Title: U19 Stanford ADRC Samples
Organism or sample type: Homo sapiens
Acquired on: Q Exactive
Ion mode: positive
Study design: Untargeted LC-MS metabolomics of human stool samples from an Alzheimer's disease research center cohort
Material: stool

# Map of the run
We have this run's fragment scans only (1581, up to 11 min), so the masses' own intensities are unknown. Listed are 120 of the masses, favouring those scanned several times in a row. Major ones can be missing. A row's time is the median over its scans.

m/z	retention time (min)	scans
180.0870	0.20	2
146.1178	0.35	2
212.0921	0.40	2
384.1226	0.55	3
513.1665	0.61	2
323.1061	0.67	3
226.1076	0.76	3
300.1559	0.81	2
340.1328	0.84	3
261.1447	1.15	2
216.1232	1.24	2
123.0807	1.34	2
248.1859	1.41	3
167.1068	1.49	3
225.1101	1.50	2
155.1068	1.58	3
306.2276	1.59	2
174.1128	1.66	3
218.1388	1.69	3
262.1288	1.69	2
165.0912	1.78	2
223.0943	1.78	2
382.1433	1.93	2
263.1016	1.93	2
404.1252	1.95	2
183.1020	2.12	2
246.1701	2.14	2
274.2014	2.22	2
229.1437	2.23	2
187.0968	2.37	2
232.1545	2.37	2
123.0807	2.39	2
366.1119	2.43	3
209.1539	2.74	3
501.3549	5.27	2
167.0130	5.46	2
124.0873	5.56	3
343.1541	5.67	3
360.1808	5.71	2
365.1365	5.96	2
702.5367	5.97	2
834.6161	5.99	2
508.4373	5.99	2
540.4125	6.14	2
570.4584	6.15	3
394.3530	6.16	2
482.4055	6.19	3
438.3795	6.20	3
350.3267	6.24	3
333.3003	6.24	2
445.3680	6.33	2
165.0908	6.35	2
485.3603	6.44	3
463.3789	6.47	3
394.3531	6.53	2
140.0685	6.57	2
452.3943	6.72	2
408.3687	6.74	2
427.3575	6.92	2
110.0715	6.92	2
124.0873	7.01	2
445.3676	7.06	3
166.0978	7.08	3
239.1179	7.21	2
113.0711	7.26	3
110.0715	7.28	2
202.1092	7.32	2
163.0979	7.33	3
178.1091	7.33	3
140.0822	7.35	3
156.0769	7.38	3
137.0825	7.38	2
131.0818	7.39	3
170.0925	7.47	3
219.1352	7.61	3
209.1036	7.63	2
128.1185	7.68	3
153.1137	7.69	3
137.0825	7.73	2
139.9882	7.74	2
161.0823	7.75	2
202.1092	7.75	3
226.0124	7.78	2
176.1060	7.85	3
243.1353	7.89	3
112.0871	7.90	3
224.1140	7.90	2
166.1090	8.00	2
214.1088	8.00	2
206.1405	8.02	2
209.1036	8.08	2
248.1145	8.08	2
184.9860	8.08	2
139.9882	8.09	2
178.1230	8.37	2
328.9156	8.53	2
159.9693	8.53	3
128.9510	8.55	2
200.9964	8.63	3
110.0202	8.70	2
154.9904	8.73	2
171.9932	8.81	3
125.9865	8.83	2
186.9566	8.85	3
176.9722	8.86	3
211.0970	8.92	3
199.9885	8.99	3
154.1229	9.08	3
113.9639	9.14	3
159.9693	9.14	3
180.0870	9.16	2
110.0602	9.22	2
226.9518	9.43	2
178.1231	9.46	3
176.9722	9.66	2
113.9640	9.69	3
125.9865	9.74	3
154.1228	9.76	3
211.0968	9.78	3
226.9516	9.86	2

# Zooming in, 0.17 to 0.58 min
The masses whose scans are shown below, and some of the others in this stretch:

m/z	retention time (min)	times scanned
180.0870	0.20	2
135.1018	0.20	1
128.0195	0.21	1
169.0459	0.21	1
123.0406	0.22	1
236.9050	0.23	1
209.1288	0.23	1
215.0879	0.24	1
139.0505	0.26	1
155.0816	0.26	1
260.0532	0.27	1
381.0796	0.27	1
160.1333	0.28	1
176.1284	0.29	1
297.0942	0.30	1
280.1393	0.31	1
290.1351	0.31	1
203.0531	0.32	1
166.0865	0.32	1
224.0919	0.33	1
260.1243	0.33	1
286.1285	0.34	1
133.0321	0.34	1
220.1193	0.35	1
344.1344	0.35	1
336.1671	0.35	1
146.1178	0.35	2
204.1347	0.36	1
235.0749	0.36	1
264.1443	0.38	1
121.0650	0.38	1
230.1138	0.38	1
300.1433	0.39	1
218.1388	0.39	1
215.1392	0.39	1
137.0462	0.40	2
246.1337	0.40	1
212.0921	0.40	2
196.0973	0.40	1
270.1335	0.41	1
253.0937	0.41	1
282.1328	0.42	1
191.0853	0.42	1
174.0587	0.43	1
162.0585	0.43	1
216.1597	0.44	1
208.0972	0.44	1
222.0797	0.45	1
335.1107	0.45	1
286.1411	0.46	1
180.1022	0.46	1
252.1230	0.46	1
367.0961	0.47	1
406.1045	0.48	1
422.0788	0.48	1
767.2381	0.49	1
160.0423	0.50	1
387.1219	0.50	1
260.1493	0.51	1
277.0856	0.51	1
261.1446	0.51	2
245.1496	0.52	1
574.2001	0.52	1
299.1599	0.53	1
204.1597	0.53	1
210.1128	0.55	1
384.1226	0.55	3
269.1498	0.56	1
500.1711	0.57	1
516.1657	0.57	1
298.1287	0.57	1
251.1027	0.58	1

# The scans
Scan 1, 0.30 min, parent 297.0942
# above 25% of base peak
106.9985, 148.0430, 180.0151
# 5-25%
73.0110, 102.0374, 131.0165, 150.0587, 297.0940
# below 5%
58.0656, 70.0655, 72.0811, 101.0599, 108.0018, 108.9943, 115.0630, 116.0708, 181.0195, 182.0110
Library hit: Penicillamine disulfide; C10H20N2O4S2; [M+H]+; CC(C)(SSC(C)(C)C(N)C(=O)O)C(N)C(=O)O. Belongs to Organic acids and derivatives > Carboxylic acids and derivatives.
Peak assignments: 297.0940: precursor | 180.0151: C5H10NO2S2+ (*SSC(C)(C)C(N)C(=O)O) | 150.0587: C5H12NO2S+ (*SC(C)(C)C(N)C(=O)O) | 148.0430: C5H10NO2S+ (*SC(C)(C)C(N)C(=O)O) | 131.0165: C5H7O2S+ | 116.0708: C5H10NO2+ (*C(C)(C)C(N)C(=O)O) | 106.9985: C3H7S2+ | 102.0374: C4H8NS+

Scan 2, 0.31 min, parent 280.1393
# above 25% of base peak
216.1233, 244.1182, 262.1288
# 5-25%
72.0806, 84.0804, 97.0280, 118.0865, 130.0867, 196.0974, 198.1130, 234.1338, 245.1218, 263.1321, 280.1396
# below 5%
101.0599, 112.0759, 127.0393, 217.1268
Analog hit: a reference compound | CC(C)CC(NC(C=O)C(O)C(O)C(O)CO)C(=O)O | [M+H]+ | delta -14.0157 | -CH2. Likely C11H21NO7, observed as [M+H]+. The link is tentative.
Peak assignments: 280.1396: precursor | 262.1288: C11H20NO6+ | 244.1182: C11H18NO5+ | 234.1338: C10H20NO5+ | 216.1233: C10H18NO4+ | 198.1130: C10H16NO3+ | 196.0974: C10H14NO3+ | 127.0393: C6H7O3+ | 118.0865: C5H12NO2+ | 97.0280: C5H5O2+ | 72.0806: C4H10N+

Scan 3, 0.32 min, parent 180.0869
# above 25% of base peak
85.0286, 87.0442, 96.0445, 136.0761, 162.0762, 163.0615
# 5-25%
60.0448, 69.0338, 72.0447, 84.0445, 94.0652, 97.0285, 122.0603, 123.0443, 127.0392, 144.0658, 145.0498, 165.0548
Ion C6H14NO5+, likely [M+H]+ of C6H13NO5; structure open.
Peak assignments: 162.0762: C6H12NO4+ | 145.0498: C6H9O4+ | 144.0658: C6H10NO3+ | 127.0392: C6H7O3+ | 97.0285: C5H5O2+ | 96.0445: C5H6NO+ | 87.0442: C4H7O2+ | 85.0286: C4H5O2+ | 84.0445: C4H6NO+ | 72.0447: C3H6NO+ | 69.0338: C4H5O+ | 60.0448: C2H6NO+

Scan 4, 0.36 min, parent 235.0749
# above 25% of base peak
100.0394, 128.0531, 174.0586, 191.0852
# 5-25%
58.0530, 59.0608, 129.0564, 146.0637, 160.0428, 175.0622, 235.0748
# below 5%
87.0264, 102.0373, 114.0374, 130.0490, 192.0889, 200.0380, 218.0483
Ion C8H15N2O4S+, likely [M+H]+ of C8H14N2O4S; structure open. Likely class: Carboxylic acids and derivatives.
Ranked candidates for C8H14N2O4S [M+H]+: CC1(C)SC(C(N)C(=O)O)NC1C(=O)O 0.16 | not listed 0.84
Peak assignments: 235.0748: precursor | 191.0852: C7H15N2O2S+ | 174.0586: C7H12NO2S+ | 160.0428: C6H10NO2S+ | 146.0637: C6H12NOS+ | 128.0531: C6H10NS+ | 102.0373: C4H8NS+ | 100.0394: C4H6NO2+ | 59.0608: C2H7N2+

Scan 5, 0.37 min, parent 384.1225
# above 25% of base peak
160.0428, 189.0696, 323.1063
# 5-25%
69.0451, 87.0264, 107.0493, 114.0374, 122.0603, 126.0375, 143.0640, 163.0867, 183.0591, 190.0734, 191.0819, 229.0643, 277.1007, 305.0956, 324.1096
[M+H]+ of C16H21N3O6S; a weak lead is amoxicilloic acid, CC1(C)SC(C(NC(=O)C(N)c2ccc(O)cc2)C(=O)O)NC1C(=O)O or something close to it.
Peak assignments: 323.1063: C15H19N2O4S+ | 305.0956: C15H17N2O3S+ | 277.1007: C14H17N2O2S+ | 229.0643: C9H13N2O3S+ | 191.0819: C10H11N2O2+ | 183.0591: C8H11N2OS+ | 163.0867: C9H11N2O+ | 160.0428: C6H10NO2S+ | 143.0640: C6H11N2S+ | 126.0375: C6H8NS+ | 122.0603: C7H8NO+ | 114.0374: C5H8NS+ | 107.0493: C7H7O+ | 87.0264: C4H7S+ | 69.0451: C3H5N2+

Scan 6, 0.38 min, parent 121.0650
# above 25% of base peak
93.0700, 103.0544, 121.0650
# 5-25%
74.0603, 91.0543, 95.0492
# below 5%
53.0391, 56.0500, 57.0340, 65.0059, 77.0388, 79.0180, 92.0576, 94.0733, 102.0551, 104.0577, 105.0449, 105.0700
Composition C8H9O+; not identified further.
Peak assignments: 121.0650: precursor | 103.0544: C8H7+ | 95.0492: C6H7O+ | 93.0700: C7H9+ | 91.0543: C7H7+ | 77.0388: C6H5+

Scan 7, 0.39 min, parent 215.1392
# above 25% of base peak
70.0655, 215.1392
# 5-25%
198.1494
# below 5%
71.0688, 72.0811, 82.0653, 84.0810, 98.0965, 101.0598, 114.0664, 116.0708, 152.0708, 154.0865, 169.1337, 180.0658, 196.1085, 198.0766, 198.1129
Ion C10H19N2O3+, likely [M+H]+ of C10H18N2O3; structure open. Likely class: Carboxylic acids and derivatives.
Ranked candidates for C10H18N2O3 [M+H]+: H-Pro-Val-OH, CC(C)C(NC(=O)C1CCCN1)C(=O)O 0.15 | not listed 0.85
Peak assignments: 215.1392: precursor | 101.0598: C5H9O2+ | 98.0965: C6H12N+ | 70.0655: C4H8N+

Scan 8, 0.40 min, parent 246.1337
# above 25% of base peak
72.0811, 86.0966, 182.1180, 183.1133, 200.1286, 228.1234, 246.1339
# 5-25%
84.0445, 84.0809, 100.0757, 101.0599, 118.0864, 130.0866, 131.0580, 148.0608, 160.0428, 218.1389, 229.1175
Composition C11H20NO5+; not identified further. Likely class: Carboxylic acids and derivatives.
Peak assignments: 246.1339: precursor | 228.1234: C11H18NO4+ | 218.1389: C10H20NO4+ | 200.1286: C10H18NO3+ | 182.1180: C10H16NO2+ | 148.0608: C5H10NO4+ | 130.0866: C6H12NO2+ | 118.0864: C5H12NO2+ | 101.0599: C5H9O2+ | 100.0757: C5H10NO+ | 86.0966: C5H12N+ | 84.0809: C5H10N+ | 84.0445: C4H6NO+ | 72.0811: C4H10N+

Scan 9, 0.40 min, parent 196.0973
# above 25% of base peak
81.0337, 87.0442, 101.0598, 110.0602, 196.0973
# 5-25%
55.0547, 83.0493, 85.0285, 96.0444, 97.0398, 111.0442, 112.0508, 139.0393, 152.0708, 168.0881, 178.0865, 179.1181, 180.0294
Composition C10H14NO3+; not identified further.
Ranked candidates: 1-(furan-2-ylmethyl)pyrrolidine-2-carboxylic acid, O=C(O)C1CCCN1Cc1ccco1 as [M+H]+ 0.24 | Difurfuryl ether, c1coc(COCc2ccco2)c1 as [M+NH4]+ 0.07 | not listed 0.69
Peak assignments: 196.0973: precursor | 178.0865: C10H12NO2+ | 152.0708: C8H10NO2+ | 139.0393: C7H7O3+ | 111.0442: C6H7O2+ | 110.0602: C6H8NO+ | 101.0598: C5H9O2+ | 96.0444: C5H6NO+ | 87.0442: C4H7O2+ | 85.0285: C4H5O2+ | 83.0493: C5H7O+ | 81.0337: C5H5O+ | 55.0547: C4H7+

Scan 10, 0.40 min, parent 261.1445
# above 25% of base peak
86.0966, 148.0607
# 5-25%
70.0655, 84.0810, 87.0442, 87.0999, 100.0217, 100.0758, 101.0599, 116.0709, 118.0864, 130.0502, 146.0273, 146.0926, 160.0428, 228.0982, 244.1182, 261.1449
[M+H]+ of C11H20N2O5; a weak lead is Leu-Glu, CC(C)CC(N)C(=O)NC(CCC(=O)O)C(=O)O or something close to it. Likely class: Carboxylic acids and derivatives.
Peak assignments: 261.1449: precursor | 244.1182: C11H18NO5+ | 148.0607: C5H10NO4+ | 130.0502: C5H8NO3+ | 118.0864: C5H12NO2+ | 116.0709: C5H10NO2+ | 101.0599: C5H9O2+ | 100.0758: C5H10NO+ | 87.0442: C4H7O2+ | 86.0966: C5H12N+ | 84.0810: C5H10N+ | 70.0655: C4H8N+

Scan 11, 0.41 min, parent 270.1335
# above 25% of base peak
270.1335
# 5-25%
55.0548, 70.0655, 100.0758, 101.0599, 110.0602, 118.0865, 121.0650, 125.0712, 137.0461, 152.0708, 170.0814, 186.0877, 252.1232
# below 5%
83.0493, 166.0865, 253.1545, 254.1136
Composition C13H20NO5+; not identified further. This ion alone may not settle the call.
Peak assignments: 270.1335: precursor | 252.1232: C13H18NO4+ | 170.0814: C8H12NO3+ | 166.0865: C9H12NO2+ | 152.0708: C8H10NO2+ | 121.0650: C8H9O+ | 118.0865: C5H12NO2+ | 110.0602: C6H8NO+ | 101.0599: C5H9O2+ | 100.0758: C5H10NO+ | 83.0493: C5H7O+ | 70.0655: C4H8N+ | 55.0548: C4H7+

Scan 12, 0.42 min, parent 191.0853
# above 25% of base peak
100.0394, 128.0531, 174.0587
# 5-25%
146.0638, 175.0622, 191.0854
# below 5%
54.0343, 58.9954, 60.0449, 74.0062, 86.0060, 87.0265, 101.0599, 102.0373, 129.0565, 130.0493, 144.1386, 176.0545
Best ion formula, uncertain: C7H15N2O2S+. Likely class: Carboxylic acids and derivatives.
Peak assignments: 191.0854: precursor | 174.0587: C7H12NO2S+ | 146.0638: C6H12NOS+ | 128.0531: C6H10NS+ | 100.0394: C4H6NO2+

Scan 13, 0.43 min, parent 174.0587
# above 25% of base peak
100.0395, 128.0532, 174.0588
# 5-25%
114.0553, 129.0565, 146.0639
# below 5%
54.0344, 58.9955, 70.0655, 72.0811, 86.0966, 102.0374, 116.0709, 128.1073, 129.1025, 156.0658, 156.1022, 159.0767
Composition C7H12NO2S+; not identified further. Possibly formed in the source.
Peak assignments: 174.0588: precursor | 146.0639: C6H12NOS+ | 128.0532: C6H10NS+ | 114.0553: C5H8NO2+ | 102.0374: C4H8NS+ | 100.0395: C4H6NO2+ | 72.0811: C4H10N+ | 54.0344: C3H4N+

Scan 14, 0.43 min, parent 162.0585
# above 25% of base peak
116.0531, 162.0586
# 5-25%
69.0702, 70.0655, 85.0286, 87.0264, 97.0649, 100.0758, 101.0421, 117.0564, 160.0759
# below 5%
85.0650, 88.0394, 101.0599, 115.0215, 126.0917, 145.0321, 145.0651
Ion C6H12NO2S+, likely [M+H]+ of C6H11NO2S; structure open. Likely class: Carboxylic acids and derivatives.
Ranked candidates for C6H11NO2S [M+H]+: 5,5-Dimethyl-1,3-thiazolane-4-carboxylic acid, CC1(C)SCNC1C(=O)O 0.41 | 4,4-dimethyl-1,3-thiazolidine-5-carboxylic acid, CC1(C)NCSC1C(=O)O 0.04 | not listed 0.55
Peak assignments: 162.0586: precursor | 116.0531: C5H10NS+ | 115.0215: C5H7OS+ | 101.0421: C5H9S+ | 100.0758: C5H10NO+ | 97.0649: C6H9O+ | 88.0394: C3H6NO2+ | 87.0264: C4H7S+ | 85.0650: C5H9O+ | 85.0286: C4H5O2+ | 70.0655: C4H8N+ | 69.0702: C5H9+

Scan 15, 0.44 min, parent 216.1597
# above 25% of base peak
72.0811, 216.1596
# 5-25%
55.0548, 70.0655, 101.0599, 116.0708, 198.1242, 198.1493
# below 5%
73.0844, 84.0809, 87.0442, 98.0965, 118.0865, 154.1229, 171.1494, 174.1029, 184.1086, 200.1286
Ion C11H22NO3+, likely [M+H]+ of C11H21NO3; structure open. Likely class: Carboxylic acids and derivatives.
Peak assignments: 216.1596: precursor | 198.1493: C11H20NO2+ | 118.0865: C5H12NO2+ | 116.0708: C5H10NO2+ | 101.0599: C5H9O2+ | 84.0809: C5H10N+ | 72.0811: C4H10N+ | 70.0655: C4H8N+ | 55.0548: C4H7+

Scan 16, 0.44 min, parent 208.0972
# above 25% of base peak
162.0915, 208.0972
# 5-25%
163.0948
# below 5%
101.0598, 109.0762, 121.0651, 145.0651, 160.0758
Ion C11H14NO3+, likely [M+H]+ of C11H13NO3; structure open. Likely class: Tetrahydroisoquinolines.
Peak assignments: 208.0972: precursor | 162.0915: C10H12NO+

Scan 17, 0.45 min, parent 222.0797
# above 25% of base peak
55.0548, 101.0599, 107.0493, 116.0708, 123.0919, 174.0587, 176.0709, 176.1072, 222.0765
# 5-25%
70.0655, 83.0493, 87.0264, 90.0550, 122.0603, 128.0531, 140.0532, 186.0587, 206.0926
Precursor loses 2 H2O to 186.0587. By mass alone: 116.0708 C5H10NO2+, 101.0599 C5H9O2+, 90.0550 C3H8NO2+, 83.0493 C5H7O+, 70.0655 C4H8N+, 55.0548 C4H7+.

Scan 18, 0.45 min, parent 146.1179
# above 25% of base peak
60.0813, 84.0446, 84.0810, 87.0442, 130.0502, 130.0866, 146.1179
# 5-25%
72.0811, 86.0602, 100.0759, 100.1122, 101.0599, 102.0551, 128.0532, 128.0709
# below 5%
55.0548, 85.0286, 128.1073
Composition C7H16NO2+; not identified further.
Peak assignments: 146.1179: precursor | 130.0866: C6H12NO2+ | 128.1073: C7H14NO+ | 102.0551: C4H8NO2+ | 101.0599: C5H9O2+ | 100.1122: C6H14N+ | 100.0759: C5H10NO+ | 87.0442: C4H7O2+ | 86.0602: C4H8NO+ | 84.0810: C5H10N+ | 84.0446: C4H6NO+ | 72.0811: C4H10N+ | 60.0813: C3H10N+ | 55.0548: C4H7+

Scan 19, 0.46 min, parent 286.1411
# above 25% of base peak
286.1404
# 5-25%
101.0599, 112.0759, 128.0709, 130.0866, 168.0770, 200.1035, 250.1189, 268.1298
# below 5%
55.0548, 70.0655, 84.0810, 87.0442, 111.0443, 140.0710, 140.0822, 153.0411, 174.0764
Composition C12H20N3O5+; not identified further.
Peak assignments: 286.1404: precursor | 268.1298: C12H18N3O4+ | 250.1189: C12H16N3O3+ | 200.1035: C8H14N3O3+ | 174.0764: C7H12NO4+ | 168.0770: C7H10N3O2+ | 140.0822: C6H10N3O+ | 140.0710: C7H10NO2+ | 130.0866: C6H12NO2+ | 128.0709: C6H10NO2+ | 112.0759: C6H10NO+ | 111.0443: C6H7O2+ | 101.0599: C5H9O2+ | 87.0442: C4H7O2+ | 84.0810: C5H10N+ | 70.0655: C4H8N+ | 55.0548: C4H7+

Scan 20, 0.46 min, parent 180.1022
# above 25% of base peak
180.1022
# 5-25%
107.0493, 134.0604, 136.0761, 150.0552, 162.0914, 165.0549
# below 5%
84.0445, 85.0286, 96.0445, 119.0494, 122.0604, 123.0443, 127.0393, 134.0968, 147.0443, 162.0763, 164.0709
Ion C10H14NO2+, likely [M+H]+ of C10H13NO2; structure open.
Peak assignments: 180.1022: precursor | 164.0709: C9H10NO2+ | 162.0914: C10H12NO+ | 150.0552: C8H8NO2+ | 136.0761: C8H10NO+ | 134.0968: C9H12N+ | 134.0604: C8H8NO+ | 123.0443: C7H7O2+ | 122.0604: C7H8NO+ | 119.0494: C8H7O+ | 107.0493: C7H7O+ | 96.0445: C5H6NO+ | 85.0286: C4H5O2+ | 84.0445: C4H6NO+

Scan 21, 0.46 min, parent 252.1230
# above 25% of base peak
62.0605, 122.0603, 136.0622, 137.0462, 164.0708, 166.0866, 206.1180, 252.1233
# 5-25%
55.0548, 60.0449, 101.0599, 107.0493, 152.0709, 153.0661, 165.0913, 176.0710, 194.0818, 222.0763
Ion C13H18NO4+, likely [M+H]+ of C13H17NO4; structure open.
Peak assignments: 252.1233: precursor | 222.0763: C11H12NO4+ | 206.1180: C12H16NO2+ | 194.0818: C10H12NO3+ | 176.0710: C10H10NO2+ | 166.0866: C9H12NO2+ | 165.0913: C10H13O2+ | 164.0708: C9H10NO2+ | 152.0709: C8H10NO2+ | 122.0603: C7H8NO+ | 107.0493: C7H7O+ | 101.0599: C5H9O2+ | 62.0605: C2H8NO+ | 60.0449: C2H6NO+ | 55.0548: C4H7+

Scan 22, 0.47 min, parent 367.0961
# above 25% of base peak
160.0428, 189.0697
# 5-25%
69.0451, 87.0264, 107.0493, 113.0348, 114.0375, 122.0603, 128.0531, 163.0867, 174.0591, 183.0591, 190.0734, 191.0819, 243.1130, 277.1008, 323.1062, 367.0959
Appears at about the same time as scan 5, and the two masses fit one molecule, C16H21N3O6S, as [M+H]+ there and [M+H-NH3]+ here. The ion is then C16H19N2O6S+.
Peak assignments: 367.0959: precursor | 323.1062: C15H19N2O4S+ | 277.1008: C14H17N2O2S+ | 243.1130: C14H15N2O2+ | 191.0819: C10H11N2O2+ | 183.0591: C8H11N2OS+ | 174.0591: C7H12NO2S+ | 163.0867: C9H11N2O+ | 160.0428: C6H10NO2S+ | 128.0531: C6H10NS+ | 122.0603: C7H8NO+ | 114.0375: C5H8NS+ | 113.0348: C4H5N2O2+ | 107.0493: C7H7O+ | 87.0264: C4H7S+ | 69.0451: C3H5N2+

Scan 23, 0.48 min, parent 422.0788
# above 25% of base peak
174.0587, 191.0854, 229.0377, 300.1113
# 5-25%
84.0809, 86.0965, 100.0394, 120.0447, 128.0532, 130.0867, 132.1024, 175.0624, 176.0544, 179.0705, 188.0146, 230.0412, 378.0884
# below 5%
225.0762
Comes out with scan 5, and together they fit one molecule, C16H21N3O6S, as [M+H]+ there and [M+K]+ here. Without that clue: Precursor loses CO2 to 378.0884. By mass alone: 132.1024 C6H14NO2+, 130.0867 C6H12NO2+, 100.0394 C4H6NO2+, 86.0965 C5H12N+, 84.0809 C5H10N+. Ranked ion formulas (unconfirmed): C15H21ClN3O7S+, score 0.32.

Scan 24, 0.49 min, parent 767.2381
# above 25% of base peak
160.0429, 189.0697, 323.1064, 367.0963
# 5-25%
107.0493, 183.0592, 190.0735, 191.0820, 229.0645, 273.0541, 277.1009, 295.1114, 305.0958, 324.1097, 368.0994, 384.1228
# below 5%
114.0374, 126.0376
Elutes with scan 5, and the two masses fit one molecule, C16H21N3O6S, as [M+H]+ there and [2M+H]+ here. So this ion is probably C32H43N6O12S2+.
Peak assignments: 191.0820: C10H11N2O2+ | 183.0592: C8H11N2OS+ | 160.0429: C6H10NO2S+ | 126.0376: C6H8NS+ | 114.0374: C5H8NS+ | 107.0493: C7H7O+

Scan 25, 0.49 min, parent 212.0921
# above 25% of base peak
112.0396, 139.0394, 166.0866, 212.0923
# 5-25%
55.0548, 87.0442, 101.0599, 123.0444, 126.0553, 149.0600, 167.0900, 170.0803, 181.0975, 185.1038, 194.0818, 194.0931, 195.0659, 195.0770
Composition C10H14NO4+; not identified further.
Peak assignments: 212.0923: precursor | 195.0659: C10H11O4+ | 194.0818: C10H12NO3+ | 166.0866: C9H12NO2+ | 149.0600: C9H9O2+ | 139.0394: C7H7O3+ | 126.0553: C6H8NO2+ | 123.0444: C7H7O2+ | 112.0396: C5H6NO2+ | 101.0599: C5H9O2+ | 87.0442: C4H7O2+ | 55.0548: C4H7+

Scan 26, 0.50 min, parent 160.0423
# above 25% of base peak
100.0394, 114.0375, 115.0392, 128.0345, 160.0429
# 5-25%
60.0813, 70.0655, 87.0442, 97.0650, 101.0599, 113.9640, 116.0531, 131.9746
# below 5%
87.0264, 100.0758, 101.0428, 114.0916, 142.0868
Best ion formula, uncertain: C6H10NO2S+.
Peak assignments: 160.0429: precursor | 116.0531: C5H10NS+ | 114.0375: C5H8NS+ | 101.0599: C5H9O2+ | 100.0758: C5H10NO+ | 100.0394: C4H6NO2+ | 97.0650: C6H9O+ | 87.0442: C4H7O2+ | 87.0264: C4H7S+ | 70.0655: C4H8N+ | 60.0813: C3H10N+

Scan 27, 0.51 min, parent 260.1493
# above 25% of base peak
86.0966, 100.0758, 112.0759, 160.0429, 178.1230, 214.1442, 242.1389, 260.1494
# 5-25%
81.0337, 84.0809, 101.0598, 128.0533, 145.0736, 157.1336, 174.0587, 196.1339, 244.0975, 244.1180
Composition C12H22NO5+; not identified further.
Peak assignments: 260.1494: precursor | 244.1180: C11H18NO5+ | 242.1389: C12H20NO4+ | 214.1442: C11H20NO3+ | 196.1339: C11H18NO2+ | 178.1230: C11H16NO+ | 112.0759: C6H10NO+ | 101.0598: C5H9O2+ | 100.0758: C5H10NO+ | 86.0966: C5H12N+ | 84.0809: C5H10N+ | 81.0337: C5H5O+

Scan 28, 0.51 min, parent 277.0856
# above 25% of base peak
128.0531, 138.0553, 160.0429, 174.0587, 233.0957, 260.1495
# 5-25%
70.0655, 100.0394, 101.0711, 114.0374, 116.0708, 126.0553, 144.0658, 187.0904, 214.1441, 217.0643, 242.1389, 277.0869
Ion C10H17N2O5S+, likely [M+H]+ of C10H16N2O5S; structure open. Likely class: Carboxylic acids and derivatives.
Peak assignments: 277.0869: precursor | 233.0957: C9H17N2O3S+ | 217.0643: C8H13N2O3S+ | 187.0904: C8H15N2OS+ | 174.0587: C7H12NO2S+ | 160.0429: C6H10NO2S+ | 144.0658: C6H10NO3+ | 138.0553: C7H8NO2+ | 128.0531: C6H10NS+ | 126.0553: C6H8NO2+ | 116.0708: C5H10NO2+ | 114.0374: C5H8NS+ | 101.0711: C4H9N2O+ | 100.0394: C4H6NO2+ | 70.0655: C4H8N+

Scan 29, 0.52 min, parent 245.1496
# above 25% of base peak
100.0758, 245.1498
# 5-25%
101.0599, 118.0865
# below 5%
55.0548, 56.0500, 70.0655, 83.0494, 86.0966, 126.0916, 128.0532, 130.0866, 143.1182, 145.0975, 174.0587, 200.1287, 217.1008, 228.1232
Composition C11H21N2O4+; not identified further.
Peak assignments: 245.1498: precursor | 200.1287: C10H18NO3+ | 145.0975: C6H13N2O2+ | 143.1182: C7H15N2O+ | 130.0866: C6H12NO2+ | 118.0865: C5H12NO2+ | 101.0599: C5H9O2+ | 100.0758: C5H10NO+ | 86.0966: C5H12N+ | 83.0494: C5H7O+ | 56.0500: C3H6N+ | 55.0548: C4H7+

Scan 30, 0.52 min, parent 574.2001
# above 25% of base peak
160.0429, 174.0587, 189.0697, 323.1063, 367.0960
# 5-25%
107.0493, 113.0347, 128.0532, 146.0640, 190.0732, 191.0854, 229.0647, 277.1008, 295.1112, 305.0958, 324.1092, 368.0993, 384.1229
By mass alone: 113.0347 C4H5N2O2+, 107.0493 C7H7O+.

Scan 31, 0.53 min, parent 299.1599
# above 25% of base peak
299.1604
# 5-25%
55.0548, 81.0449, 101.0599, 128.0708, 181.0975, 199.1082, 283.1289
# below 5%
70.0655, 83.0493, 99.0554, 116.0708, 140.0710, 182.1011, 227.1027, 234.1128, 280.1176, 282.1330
Best ion formula, uncertain: C14H23N2O5+. This ion alone may not settle the call.
Peak assignments: 299.1604: precursor | 283.1289: C13H19N2O5+ | 282.1330: C14H20NO5+ | 234.1128: C13H16NO3+ | 227.1027: C10H15N2O4+ | 199.1082: C9H15N2O3+ | 181.0975: C9H13N2O2+ | 140.0710: C7H10NO2+ | 128.0708: C6H10NO2+ | 116.0708: C5H10NO2+ | 101.0599: C5H9O2+ | 99.0554: C4H7N2O+ | 83.0493: C5H7O+ | 81.0449: C4H5N2+ | 70.0655: C4H8N+ | 55.0548: C4H7+

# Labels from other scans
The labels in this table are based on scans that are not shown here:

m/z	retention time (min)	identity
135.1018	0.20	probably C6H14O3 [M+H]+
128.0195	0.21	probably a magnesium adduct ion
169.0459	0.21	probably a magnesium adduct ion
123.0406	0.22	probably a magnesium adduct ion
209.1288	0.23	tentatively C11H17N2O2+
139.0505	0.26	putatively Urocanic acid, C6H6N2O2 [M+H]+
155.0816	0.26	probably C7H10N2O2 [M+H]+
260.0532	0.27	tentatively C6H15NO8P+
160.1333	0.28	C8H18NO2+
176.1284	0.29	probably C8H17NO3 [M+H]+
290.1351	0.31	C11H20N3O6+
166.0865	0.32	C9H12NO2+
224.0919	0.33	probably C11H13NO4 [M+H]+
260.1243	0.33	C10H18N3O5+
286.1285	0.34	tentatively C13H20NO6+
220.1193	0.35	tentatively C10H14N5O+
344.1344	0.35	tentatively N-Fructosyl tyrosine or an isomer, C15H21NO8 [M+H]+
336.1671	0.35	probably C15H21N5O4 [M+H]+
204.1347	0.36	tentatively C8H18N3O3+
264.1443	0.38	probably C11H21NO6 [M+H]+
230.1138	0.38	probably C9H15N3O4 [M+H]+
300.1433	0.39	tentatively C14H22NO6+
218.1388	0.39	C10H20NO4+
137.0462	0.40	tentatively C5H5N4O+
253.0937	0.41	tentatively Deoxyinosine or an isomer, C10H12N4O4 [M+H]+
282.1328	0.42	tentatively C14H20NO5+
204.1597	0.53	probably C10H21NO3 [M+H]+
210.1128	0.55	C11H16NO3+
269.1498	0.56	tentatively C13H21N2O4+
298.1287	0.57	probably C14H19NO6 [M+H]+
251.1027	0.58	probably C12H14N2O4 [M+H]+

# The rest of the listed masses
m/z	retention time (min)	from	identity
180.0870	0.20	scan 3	probably C6H13NO5 [M+H]+
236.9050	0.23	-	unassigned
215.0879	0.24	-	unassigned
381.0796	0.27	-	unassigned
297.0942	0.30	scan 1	putatively Penicillamine disulfide, C10H20N2O4S2 [M+H]+
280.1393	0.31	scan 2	probably C11H21NO7 [M+H]+
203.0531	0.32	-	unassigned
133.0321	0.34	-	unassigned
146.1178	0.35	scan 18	C7H16NO2+
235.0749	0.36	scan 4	probably C8H14N2O4S [M+H]+
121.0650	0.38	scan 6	C8H9O+
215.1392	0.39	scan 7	probably C10H18N2O3 [M+H]+
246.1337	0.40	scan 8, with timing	probably [M+H-H2O]+ of the molecule that gives 264.1443 (C11H21NO6)
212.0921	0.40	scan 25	C10H14NO4+
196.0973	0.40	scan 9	C10H14NO3+
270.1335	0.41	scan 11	probably C13H20NO5+
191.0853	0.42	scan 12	tentatively C7H15N2O2S+
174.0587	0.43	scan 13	probably C7H12NO2S+
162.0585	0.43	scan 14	probably C6H11NO2S [M+H]+
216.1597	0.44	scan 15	probably C11H21NO3 [M+H]+
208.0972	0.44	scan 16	probably C11H13NO3 [M+H]+
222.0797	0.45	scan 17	unassigned
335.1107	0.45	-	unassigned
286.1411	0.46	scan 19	C12H20N3O5+
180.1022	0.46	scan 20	probably C10H13NO2 [M+H]+
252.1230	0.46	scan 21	probably C13H17NO4 [M+H]+
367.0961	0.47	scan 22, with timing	probably [M+H-NH3]+ of the molecule that gives 384.1226 (tentatively amoxicilloic acid or an isomer)
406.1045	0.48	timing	probably [M+Na]+ of the molecule that gives 384.1226 (tentatively amoxicilloic acid or an isomer)
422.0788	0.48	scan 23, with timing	probably [M+K]+ of the molecule that gives 384.1226 (tentatively amoxicilloic acid or an isomer)
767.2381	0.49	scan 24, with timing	probably [2M+H]+ of the molecule that gives 384.1226 (tentatively amoxicilloic acid or an isomer)
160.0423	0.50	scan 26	tentatively C6H10NO2S+
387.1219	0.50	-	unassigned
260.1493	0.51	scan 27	C12H22NO5+
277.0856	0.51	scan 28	probably C10H16N2O5S [M+H]+
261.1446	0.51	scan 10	tentatively Leu-Glu or an isomer, C11H20N2O5 [M+H]+
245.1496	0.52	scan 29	C11H21N2O4+
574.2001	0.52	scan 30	unassigned
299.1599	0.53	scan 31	tentatively C14H23N2O5+
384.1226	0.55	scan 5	tentatively amoxicilloic acid or an isomer, C16H21N3O6S [M+H]+
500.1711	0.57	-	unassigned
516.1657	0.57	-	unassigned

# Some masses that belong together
- At 0.38 min, 2 masses probably come from one molecule, C11H21NO6: 264.1443 [M+H]+ and 246.1337 [M+H-H2O]+.
- At 0.55 min, 5 masses probably come from one molecule, tentatively amoxicilloic acid or an isomer (C16H21N3O6S): 384.1226 [M+H]+, 406.1045 [M+Na]+, 422.0788 [M+K]+, 767.2381 [2M+H]+ and 367.0961 [M+H-NH3]+.